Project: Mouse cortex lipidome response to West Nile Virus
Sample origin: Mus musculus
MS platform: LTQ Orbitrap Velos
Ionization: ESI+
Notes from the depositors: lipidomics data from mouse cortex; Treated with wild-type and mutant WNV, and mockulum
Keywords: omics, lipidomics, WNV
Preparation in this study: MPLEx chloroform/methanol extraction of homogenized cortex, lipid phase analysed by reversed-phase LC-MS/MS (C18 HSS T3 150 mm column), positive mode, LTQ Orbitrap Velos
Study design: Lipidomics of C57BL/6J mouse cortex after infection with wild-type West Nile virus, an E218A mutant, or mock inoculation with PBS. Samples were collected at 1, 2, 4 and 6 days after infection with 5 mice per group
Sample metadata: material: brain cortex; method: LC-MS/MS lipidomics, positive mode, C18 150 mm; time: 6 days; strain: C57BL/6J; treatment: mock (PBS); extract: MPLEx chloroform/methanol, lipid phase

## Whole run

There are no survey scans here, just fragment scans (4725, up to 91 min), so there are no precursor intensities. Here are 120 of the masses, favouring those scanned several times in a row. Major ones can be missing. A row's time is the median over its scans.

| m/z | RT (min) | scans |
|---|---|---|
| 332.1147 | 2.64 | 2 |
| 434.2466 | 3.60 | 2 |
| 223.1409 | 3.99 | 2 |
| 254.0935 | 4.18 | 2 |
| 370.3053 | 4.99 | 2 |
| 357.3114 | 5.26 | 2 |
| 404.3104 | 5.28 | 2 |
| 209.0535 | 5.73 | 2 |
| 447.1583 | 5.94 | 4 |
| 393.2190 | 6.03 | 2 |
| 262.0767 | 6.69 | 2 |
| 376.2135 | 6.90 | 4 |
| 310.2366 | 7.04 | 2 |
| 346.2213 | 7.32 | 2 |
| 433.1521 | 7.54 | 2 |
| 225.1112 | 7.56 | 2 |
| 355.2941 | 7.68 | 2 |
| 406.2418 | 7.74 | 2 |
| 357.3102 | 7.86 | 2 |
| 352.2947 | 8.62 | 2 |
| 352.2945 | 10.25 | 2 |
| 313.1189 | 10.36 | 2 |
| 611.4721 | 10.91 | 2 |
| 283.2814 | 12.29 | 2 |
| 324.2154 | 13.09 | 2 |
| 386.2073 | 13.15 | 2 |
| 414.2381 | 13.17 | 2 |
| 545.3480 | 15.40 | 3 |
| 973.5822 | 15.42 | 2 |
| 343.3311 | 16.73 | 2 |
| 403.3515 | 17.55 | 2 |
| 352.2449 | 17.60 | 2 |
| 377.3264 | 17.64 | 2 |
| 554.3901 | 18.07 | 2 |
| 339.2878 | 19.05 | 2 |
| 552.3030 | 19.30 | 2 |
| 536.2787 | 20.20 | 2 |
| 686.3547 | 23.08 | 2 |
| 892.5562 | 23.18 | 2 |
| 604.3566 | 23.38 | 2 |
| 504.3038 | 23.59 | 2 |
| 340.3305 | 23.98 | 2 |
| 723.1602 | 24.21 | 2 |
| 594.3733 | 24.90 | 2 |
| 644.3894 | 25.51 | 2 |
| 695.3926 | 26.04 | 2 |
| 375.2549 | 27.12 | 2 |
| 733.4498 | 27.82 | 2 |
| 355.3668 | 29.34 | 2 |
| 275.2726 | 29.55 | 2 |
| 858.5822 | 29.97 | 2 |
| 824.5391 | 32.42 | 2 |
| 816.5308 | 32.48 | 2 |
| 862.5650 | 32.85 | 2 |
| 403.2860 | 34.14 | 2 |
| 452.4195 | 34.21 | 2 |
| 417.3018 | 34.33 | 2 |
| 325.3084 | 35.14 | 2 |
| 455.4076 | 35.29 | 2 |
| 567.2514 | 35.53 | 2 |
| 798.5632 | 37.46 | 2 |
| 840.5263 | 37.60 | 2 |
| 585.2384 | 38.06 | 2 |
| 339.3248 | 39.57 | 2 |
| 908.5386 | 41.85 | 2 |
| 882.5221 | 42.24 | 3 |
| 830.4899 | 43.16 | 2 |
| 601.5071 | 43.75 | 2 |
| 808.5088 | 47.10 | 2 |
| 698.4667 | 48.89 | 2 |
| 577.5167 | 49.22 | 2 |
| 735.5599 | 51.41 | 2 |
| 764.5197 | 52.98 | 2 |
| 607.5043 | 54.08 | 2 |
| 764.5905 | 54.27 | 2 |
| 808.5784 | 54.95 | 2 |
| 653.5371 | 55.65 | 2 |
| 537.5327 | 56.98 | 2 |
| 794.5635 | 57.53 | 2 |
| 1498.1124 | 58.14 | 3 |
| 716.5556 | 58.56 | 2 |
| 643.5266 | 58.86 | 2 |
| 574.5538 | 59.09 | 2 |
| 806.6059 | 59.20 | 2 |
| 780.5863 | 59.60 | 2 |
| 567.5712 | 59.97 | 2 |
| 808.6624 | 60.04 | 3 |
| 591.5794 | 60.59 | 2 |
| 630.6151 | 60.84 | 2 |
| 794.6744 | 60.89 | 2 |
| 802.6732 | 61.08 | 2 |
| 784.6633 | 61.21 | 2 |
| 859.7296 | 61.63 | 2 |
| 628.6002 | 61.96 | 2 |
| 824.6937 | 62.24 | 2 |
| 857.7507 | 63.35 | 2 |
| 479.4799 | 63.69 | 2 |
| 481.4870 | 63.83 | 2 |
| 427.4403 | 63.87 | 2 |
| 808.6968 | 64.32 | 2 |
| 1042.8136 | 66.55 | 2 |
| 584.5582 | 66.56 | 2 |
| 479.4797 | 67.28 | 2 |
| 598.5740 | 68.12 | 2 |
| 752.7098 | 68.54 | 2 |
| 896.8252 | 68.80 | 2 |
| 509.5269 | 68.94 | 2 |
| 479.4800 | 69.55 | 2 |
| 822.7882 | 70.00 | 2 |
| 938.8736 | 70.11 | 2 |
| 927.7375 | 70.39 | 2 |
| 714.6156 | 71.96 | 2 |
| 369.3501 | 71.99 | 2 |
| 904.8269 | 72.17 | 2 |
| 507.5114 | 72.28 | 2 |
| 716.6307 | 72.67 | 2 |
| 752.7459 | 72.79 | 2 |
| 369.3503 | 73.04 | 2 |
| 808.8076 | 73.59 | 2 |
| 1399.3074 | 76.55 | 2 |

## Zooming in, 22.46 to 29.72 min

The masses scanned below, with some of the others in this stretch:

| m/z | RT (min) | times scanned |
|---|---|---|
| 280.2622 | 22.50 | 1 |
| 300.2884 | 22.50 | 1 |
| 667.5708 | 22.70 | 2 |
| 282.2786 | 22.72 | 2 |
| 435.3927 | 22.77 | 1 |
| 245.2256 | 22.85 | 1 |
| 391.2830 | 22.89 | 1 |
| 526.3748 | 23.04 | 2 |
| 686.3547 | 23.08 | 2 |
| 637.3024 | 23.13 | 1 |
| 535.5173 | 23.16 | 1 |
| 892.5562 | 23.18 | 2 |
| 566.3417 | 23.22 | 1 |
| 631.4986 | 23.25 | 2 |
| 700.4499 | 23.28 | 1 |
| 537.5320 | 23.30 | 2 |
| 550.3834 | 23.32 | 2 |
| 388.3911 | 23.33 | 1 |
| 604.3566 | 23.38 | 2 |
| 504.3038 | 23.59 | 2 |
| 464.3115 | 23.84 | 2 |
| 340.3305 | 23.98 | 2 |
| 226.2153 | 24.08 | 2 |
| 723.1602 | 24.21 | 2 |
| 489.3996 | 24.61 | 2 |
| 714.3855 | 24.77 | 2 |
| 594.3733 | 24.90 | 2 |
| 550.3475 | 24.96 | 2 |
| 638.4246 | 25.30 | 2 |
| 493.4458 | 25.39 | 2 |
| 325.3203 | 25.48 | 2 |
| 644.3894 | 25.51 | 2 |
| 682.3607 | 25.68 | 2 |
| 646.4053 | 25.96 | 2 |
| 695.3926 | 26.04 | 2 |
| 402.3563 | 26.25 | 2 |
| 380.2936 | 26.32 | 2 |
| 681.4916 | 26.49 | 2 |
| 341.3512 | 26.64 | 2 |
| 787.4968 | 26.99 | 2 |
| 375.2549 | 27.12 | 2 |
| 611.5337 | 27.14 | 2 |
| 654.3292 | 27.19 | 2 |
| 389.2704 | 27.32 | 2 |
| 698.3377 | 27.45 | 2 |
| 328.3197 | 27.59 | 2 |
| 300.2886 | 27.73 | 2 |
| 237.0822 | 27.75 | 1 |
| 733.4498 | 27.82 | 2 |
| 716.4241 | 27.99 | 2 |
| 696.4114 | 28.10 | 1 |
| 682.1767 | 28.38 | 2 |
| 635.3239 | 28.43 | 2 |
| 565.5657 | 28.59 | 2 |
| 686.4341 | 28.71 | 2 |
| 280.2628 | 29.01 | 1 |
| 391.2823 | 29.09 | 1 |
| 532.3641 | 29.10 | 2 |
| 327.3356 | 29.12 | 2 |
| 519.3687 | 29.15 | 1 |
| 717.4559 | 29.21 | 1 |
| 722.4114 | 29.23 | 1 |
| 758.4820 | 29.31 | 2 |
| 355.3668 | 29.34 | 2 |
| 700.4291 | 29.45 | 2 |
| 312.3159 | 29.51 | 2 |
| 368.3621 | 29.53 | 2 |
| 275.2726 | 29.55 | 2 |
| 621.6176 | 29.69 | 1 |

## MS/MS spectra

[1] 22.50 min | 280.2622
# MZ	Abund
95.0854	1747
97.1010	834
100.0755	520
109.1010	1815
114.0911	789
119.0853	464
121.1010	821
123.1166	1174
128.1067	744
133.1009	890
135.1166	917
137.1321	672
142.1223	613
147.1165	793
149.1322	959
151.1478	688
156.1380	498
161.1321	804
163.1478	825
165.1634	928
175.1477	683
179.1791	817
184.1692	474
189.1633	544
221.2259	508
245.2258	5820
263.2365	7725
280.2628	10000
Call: Tentatively the lipid FA 18:2 amide (C18H33NO, [M+H]+). Estimated probability 0.66.
Peak formulas, by exact mass:
95.0854 C7H11+
97.1010 C7H13+
100.0755 C5H10NO+
109.1010 C8H13+
114.0911 C6H12NO+
119.0853 C9H11+
121.1010 C9H13+
123.1166 C9H15+
128.1067 C7H14NO+
133.1009 C10H13+
135.1166 C10H15+
137.1321 C10H17+
142.1223 C8H16NO+
147.1165 C11H15+
149.1322 C11H17+
151.1478 C11H19+
156.1380 C9H18NO+
163.1478 C12H19+
165.1634 C12H21+
179.1791 C13H23+
184.1692 C11H22NO+
221.2259 C16H29+
245.2258 C18H29+
263.2365 C18H31O+
280.2628 C18H34NO+ (precursor)

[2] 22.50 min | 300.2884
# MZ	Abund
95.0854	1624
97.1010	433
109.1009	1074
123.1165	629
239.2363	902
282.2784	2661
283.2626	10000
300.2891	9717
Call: [M+H]+ of C18H37NO2; probably Palmitoylethanolamide, CCCCCCCCCCCCCCCC(=O)NCCO or a near isomer. Estimated probability 0.75. Likely class: Organonitrogen compounds.
Peak formulas, by exact mass:
95.0854 C7H11+
97.1010 C7H13+
109.1009 C8H13+
123.1165 C9H15+
239.2363 C16H31O+
282.2784 C18H36NO+
283.2626 C18H35O2+
300.2891 C18H38NO2+ (precursor)

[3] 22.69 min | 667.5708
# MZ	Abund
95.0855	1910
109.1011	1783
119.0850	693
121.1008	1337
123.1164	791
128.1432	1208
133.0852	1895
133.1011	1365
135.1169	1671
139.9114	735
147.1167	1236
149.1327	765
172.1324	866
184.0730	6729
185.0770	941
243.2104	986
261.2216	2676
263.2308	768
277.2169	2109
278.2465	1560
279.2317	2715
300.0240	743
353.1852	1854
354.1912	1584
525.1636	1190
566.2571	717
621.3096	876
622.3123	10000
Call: Low-mass fragments fit 149.1327 C11H17+, 147.1167 C11H15+, 135.1169 C10H15+, 133.1011 C10H13+, 128.1432 C8H18N+, 123.1164 C9H15+, 121.1008 C9H13+, 119.0850 C9H11+, 109.1011 C8H13+, 95.0855 C7H11+.

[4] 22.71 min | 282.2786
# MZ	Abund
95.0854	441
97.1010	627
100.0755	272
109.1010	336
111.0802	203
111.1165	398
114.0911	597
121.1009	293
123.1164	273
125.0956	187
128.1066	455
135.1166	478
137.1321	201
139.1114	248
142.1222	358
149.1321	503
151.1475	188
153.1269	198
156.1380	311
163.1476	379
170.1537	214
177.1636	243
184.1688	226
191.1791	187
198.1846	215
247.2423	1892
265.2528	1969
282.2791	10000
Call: Tentatively the lipid FA 18:1 amide (C18H35NO, [M+H]+). Estimated probability 0.53.
Peak formulas, by exact mass:
95.0854 C7H11+
97.1010 C7H13+
100.0755 C5H10NO+
109.1010 C8H13+
111.0802 C7H11O+
111.1165 C8H15+
114.0911 C6H12NO+
121.1009 C9H13+
123.1164 C9H15+
125.0956 C8H13O+
128.1066 C7H14NO+
135.1166 C10H15+
137.1321 C10H17+
139.1114 C9H15O+
142.1222 C8H16NO+
149.1321 C11H17+
151.1475 C11H19+
153.1269 C10H17O+
156.1380 C9H18NO+
170.1537 C10H20NO+
184.1688 C11H22NO+
198.1846 C12H24NO+
247.2423 C18H31+
265.2528 C18H33O+
282.2791 C18H36NO+ (precursor)

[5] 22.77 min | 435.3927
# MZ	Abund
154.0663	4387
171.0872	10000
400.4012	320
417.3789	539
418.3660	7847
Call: Losses from the precursor: NH3 to 418.3660. Low-mass fragments fit 171.0872 C6H11N4O2+.

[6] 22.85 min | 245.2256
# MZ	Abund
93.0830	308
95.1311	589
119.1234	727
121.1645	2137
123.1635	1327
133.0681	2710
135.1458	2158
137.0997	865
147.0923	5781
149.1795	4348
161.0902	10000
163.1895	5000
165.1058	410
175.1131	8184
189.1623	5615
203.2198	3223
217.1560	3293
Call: Ion formula C18H29+; adduct and structure open. This scan alone may not settle the call. Some main peaks are unassigned, so the spectrum may be mixed.

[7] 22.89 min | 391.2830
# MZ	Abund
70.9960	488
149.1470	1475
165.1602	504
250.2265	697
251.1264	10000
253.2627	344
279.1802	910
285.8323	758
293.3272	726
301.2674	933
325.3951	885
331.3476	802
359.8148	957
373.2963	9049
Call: Best ion formula, uncertain: C24H39O4+.

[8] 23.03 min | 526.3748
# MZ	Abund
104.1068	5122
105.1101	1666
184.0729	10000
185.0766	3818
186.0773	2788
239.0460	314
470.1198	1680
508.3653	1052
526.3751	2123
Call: Best ion formula, uncertain: C26H55NO7P+. The selected precursor is its M+2 isotope peak. Estimated probability 0.87.

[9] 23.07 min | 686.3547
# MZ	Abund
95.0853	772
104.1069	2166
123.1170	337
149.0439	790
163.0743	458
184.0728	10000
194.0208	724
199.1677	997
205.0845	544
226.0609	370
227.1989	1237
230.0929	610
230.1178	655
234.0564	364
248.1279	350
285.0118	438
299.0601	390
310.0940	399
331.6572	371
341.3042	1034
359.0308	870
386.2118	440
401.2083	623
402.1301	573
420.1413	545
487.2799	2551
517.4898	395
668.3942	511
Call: Low-mass fragments fit 104.1069 C5H14NO+, 95.0853 C7H11+.

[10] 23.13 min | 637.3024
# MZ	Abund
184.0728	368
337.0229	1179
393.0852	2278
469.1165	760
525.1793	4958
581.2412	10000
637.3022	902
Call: Losses from the precursor: C4H8 to 581.2412. Formula candidates: C27H50NaO15+ 0.61. Top candidate: [M+Na]+ of C27H50O15. Under C27H50NaO15+: assigned ions: 581.2412 C23H42NaO15+, 525.1793 C19H34NaO15+, 469.1165 C15H26NaO15+, 393.0852 C11H21O15+.

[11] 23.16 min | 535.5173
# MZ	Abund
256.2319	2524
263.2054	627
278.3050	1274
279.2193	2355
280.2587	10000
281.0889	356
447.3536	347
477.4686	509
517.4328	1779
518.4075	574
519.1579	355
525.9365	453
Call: Best ion formula, uncertain: C34H67N2O2+. This scan alone may not settle the call. Some main peaks are unassigned, so the spectrum may be mixed.

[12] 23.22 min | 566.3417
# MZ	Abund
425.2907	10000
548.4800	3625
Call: Ion formula C27H53NO9P+; adduct and structure open. Estimated probability 0.96. Likely class: Glycerophospholipids. This scan alone may not settle the call.
Peak formulas, by exact mass:
425.2907 C24H41O6+

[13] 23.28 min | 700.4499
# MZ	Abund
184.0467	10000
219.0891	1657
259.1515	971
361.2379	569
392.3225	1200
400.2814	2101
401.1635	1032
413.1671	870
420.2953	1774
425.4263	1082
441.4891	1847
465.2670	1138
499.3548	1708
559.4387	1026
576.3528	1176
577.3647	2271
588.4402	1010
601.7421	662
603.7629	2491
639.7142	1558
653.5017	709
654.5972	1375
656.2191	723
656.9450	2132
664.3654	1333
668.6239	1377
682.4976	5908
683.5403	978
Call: Best ion formula, uncertain: C37H67NO9P+. This scan alone may not settle the call.

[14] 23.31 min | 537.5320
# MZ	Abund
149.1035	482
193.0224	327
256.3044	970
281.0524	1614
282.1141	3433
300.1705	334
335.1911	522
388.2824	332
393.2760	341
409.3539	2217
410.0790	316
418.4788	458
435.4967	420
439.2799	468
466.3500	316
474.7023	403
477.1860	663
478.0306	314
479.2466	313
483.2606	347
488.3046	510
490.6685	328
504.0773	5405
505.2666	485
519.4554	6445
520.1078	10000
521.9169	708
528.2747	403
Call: Best ion formula, uncertain: C34H69N2O2+. This scan alone may not settle the call. Some main peaks are unassigned, so the spectrum may be mixed.

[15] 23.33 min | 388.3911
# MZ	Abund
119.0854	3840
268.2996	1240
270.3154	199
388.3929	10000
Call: Best ion formula, uncertain: C27H50N+. This scan alone may not settle the call. Estimated probability 0.75.
Possible structures for C27H50N [M]+ (probability):
(4-ethylphenyl)methyl-hexadecyl-dimethylazanium, CCCCCCCCCCCCCCCC[N+](C)(C)Cc1ccc(CC)cc1: 0.29
not listed: 0.71
Peak formulas, by exact mass:
119.0854 C9H11+
268.2996 C18H38N+
270.3154 C18H40N+
388.3929 C27H50N+ (precursor)

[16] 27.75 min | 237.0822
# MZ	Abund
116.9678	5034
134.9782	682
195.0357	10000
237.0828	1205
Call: Likely inorganic or metal-containing ion. Estimated probability 0.93.

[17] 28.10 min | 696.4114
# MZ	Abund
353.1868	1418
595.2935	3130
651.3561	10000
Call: Losses from the precursor: C2H7N to 651.3561. Formula candidates: C37H62NO9S+ 0.52. Under C37H62NO9S+: assigned ions: 651.3561 C35H55O9S+, 595.2935 C31H47O9S+.

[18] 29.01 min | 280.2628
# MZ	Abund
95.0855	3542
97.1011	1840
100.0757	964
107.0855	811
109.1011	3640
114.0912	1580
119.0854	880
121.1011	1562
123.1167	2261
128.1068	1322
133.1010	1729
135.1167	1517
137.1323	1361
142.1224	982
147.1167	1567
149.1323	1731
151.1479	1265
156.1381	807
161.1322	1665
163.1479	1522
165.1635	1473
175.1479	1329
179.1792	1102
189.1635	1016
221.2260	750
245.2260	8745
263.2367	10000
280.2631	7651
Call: Ion C18H34NO+, likely [M+H]+ of C18H33NO; structure open. Estimated probability 0.87. Likely class: Fatty Acyls.
Peak formulas, by exact mass:
95.0855 C7H11+
97.1011 C7H13+
100.0757 C5H10NO+
107.0855 C8H11+
109.1011 C8H13+
114.0912 C6H12NO+
119.0854 C9H11+
121.1011 C9H13+
123.1167 C9H15+
128.1068 C7H14NO+
133.1010 C10H13+
135.1167 C10H15+
137.1323 C10H17+
142.1224 C8H16NO+
147.1167 C11H15+
149.1323 C11H17+
151.1479 C11H19+
156.1381 C9H18NO+
163.1479 C12H19+
165.1635 C12H21+
179.1792 C13H23+
221.2260 C16H29+
245.2260 C18H29+
263.2367 C18H31O+
280.2631 C18H34NO+ (precursor)

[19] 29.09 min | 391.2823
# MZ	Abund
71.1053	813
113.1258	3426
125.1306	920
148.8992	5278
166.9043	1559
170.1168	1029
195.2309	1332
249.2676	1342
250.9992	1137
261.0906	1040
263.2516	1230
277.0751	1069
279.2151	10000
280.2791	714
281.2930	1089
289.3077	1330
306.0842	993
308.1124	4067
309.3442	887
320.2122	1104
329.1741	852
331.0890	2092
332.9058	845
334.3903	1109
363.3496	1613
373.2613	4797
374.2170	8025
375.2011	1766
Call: Best ion formula, uncertain: C24H39O4+.

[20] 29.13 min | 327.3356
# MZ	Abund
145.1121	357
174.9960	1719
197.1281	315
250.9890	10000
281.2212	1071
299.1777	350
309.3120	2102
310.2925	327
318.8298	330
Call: Best ion formula, uncertain: C20H43N2O+. Another ion of the same compound would help confirm this. Some main peaks are unassigned, so the spectrum may be mixed.

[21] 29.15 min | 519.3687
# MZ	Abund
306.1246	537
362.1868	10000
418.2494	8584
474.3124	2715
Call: Losses from the precursor: C2H7N to 474.3124. Formula candidates: C30H52N2O3P+ 0.08.

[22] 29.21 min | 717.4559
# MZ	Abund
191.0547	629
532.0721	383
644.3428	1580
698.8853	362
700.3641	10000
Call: Best ion formula, uncertain: C42H61N4O6+. This scan alone may not settle the call. Some main peaks are unassigned, so the spectrum may be mixed.

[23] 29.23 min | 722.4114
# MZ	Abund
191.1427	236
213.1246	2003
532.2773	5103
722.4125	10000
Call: [M+Na]+ of C42H57N3O6; best candidate, uncertain: Antioxidant TH-1790, Cc1cc(C(C)(C)C)c(O)c(C)c1Cn1c(=O)n(Cc2c(C)cc(C(C)(C)C)c(O)c2C)c(=O)n(Cc2c(C)cc(C(C)(C)C)c(O)c2C)c1=O. Estimated probability 0.57. Likely class: Benzene and substituted derivatives.
Possible structures for C42H57N3O6 [M+Na]+ (probability):
Antioxidant TH-1790, Cc1cc(C(C)(C)C)c(O)c(C)c1Cn1c(=O)n(Cc2c(C)cc(C(C)(C)C)c(O)c2C)c(=O)n(Cc2c(C)cc(C(C)(C)C)c(O)c2C)c1=O: 0.57
CCc1cc(Cn2c(=O)n(Cc3cc(CC)c(O)c(C(C)(C)C)c3)c(=O)n(Cc3cc(CC)c(O)c(C(C)(C)C)c3)c2=O)cc(C(C)(C)C)c1O: 0.04
CC(C)c1cc(Cn2c(=O)n(Cc3cc(C(C)C)c(O)c(C(C)C)c3)c(=O)n(Cc3cc(C(C)C)c(O)c(C(C)C)c3)c2=O)cc(C(C)C)c1O: 0.04
not listed: 0.35
Peak formulas, by exact mass:
191.1427 C13H19O+
213.1246 C13H18NaO+
722.4125 C42H57N3NaO6+ (precursor)

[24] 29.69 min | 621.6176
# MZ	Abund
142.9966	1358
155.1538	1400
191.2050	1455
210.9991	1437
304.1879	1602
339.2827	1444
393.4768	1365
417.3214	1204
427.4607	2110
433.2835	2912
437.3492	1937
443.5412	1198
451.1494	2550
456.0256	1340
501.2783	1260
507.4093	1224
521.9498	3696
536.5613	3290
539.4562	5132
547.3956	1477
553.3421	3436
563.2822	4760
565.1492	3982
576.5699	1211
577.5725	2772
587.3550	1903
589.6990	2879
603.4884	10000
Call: Low-mass fragments fit 155.1538 C9H19N2+, 142.9966 C5H3O5+.

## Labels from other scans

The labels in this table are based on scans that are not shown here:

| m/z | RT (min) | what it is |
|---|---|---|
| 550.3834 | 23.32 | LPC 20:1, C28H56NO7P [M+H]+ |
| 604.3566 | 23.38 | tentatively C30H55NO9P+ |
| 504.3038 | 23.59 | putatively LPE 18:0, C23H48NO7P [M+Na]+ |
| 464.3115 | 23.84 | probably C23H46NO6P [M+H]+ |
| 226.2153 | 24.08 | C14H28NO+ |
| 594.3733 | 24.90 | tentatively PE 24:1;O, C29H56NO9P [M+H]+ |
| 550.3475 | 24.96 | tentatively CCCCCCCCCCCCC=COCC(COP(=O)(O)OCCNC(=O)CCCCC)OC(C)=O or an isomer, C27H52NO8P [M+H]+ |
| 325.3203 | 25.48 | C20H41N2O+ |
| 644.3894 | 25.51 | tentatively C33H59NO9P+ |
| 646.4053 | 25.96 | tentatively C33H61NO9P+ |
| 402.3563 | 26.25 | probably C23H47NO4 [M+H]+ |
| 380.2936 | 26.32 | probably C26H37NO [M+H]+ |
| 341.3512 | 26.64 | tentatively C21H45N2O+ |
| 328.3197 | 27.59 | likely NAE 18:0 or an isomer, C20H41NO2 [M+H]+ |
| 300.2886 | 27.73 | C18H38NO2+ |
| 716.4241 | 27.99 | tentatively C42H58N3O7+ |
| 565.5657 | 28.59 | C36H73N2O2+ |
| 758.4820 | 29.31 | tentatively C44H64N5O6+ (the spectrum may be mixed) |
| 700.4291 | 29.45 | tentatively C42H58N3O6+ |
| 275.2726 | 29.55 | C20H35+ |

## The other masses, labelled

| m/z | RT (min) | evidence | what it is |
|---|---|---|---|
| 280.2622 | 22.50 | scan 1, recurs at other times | tentatively FA 18:2 amide, C18H33NO [M+H]+ (perhaps background, or a peak's tail) |
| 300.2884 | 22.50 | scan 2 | likely Palmitoylethanolamide or an isomer, C18H37NO2 [M+H]+ |
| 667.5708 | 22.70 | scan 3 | unlabelled |
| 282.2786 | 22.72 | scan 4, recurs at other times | tentatively FA 18:1 amide, C18H35NO [M+H]+, usually a lab contaminant (perhaps background, or a peak's tail) |
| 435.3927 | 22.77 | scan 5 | unlabelled |
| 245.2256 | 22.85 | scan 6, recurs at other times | probably C18H29+ (the spectrum may be mixed) (perhaps background, or a peak's tail) |
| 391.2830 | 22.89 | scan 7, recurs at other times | tentatively C24H39O4+ (perhaps background, or a peak's tail) |
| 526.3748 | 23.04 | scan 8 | perhaps an isotope peak of C26H55NO7P+ |
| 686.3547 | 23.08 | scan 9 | unlabelled |
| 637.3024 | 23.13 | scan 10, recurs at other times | unlabelled (perhaps background, or a peak's tail) |
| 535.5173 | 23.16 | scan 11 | tentatively C34H67N2O2+ (the spectrum may be mixed) |
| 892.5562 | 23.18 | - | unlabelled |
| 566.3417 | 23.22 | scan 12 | probably C27H53NO9P+ |
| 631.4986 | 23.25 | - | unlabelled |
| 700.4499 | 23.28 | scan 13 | tentatively C37H67NO9P+ |
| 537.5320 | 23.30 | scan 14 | tentatively C34H69N2O2+ (the spectrum may be mixed) |
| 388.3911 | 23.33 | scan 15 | tentatively C27H50N+ |
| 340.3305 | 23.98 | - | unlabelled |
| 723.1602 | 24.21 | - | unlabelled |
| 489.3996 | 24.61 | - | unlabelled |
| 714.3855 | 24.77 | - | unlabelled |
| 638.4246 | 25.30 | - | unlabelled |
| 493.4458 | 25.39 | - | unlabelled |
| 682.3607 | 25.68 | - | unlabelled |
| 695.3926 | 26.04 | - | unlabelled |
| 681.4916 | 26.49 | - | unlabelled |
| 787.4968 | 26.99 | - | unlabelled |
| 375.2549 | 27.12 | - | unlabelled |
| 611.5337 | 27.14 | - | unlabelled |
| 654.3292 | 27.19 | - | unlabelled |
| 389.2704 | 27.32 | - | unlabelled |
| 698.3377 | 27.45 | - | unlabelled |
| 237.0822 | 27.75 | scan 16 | probably an inorganic or metal-containing ion |
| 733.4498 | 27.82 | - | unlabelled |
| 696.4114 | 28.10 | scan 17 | unlabelled |
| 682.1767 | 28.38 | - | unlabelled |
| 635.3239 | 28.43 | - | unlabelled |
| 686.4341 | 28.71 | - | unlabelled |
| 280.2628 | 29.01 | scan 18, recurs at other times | probably C18H33NO [M+H]+ (perhaps background, or a peak's tail) |
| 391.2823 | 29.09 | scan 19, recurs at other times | tentatively C24H39O4+ (perhaps background, or a peak's tail) |
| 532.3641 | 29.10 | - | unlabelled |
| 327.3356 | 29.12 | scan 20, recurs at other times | tentatively C20H43N2O+ (the spectrum may be mixed) (perhaps background, or a peak's tail) |
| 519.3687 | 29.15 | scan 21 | unlabelled |
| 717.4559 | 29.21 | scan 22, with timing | probably [M+NH4]+ of the molecule that gives 722.4114 (tentatively Antioxidant TH-1790), usually a lab contaminant |
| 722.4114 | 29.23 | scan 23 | tentatively Antioxidant TH-1790, C42H57N3O6 [M+Na]+, usually a lab contaminant |
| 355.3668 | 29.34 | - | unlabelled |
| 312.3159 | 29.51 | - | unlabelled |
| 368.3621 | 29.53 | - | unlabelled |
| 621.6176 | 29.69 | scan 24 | unlabelled |

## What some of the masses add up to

- At 29.23 min, 2 masses probably come from one molecule, tentatively Antioxidant TH-1790 (C42H57N3O6), usually a lab contaminant: 722.4114 [M+Na]+ and 717.4559 [M+NH4]+.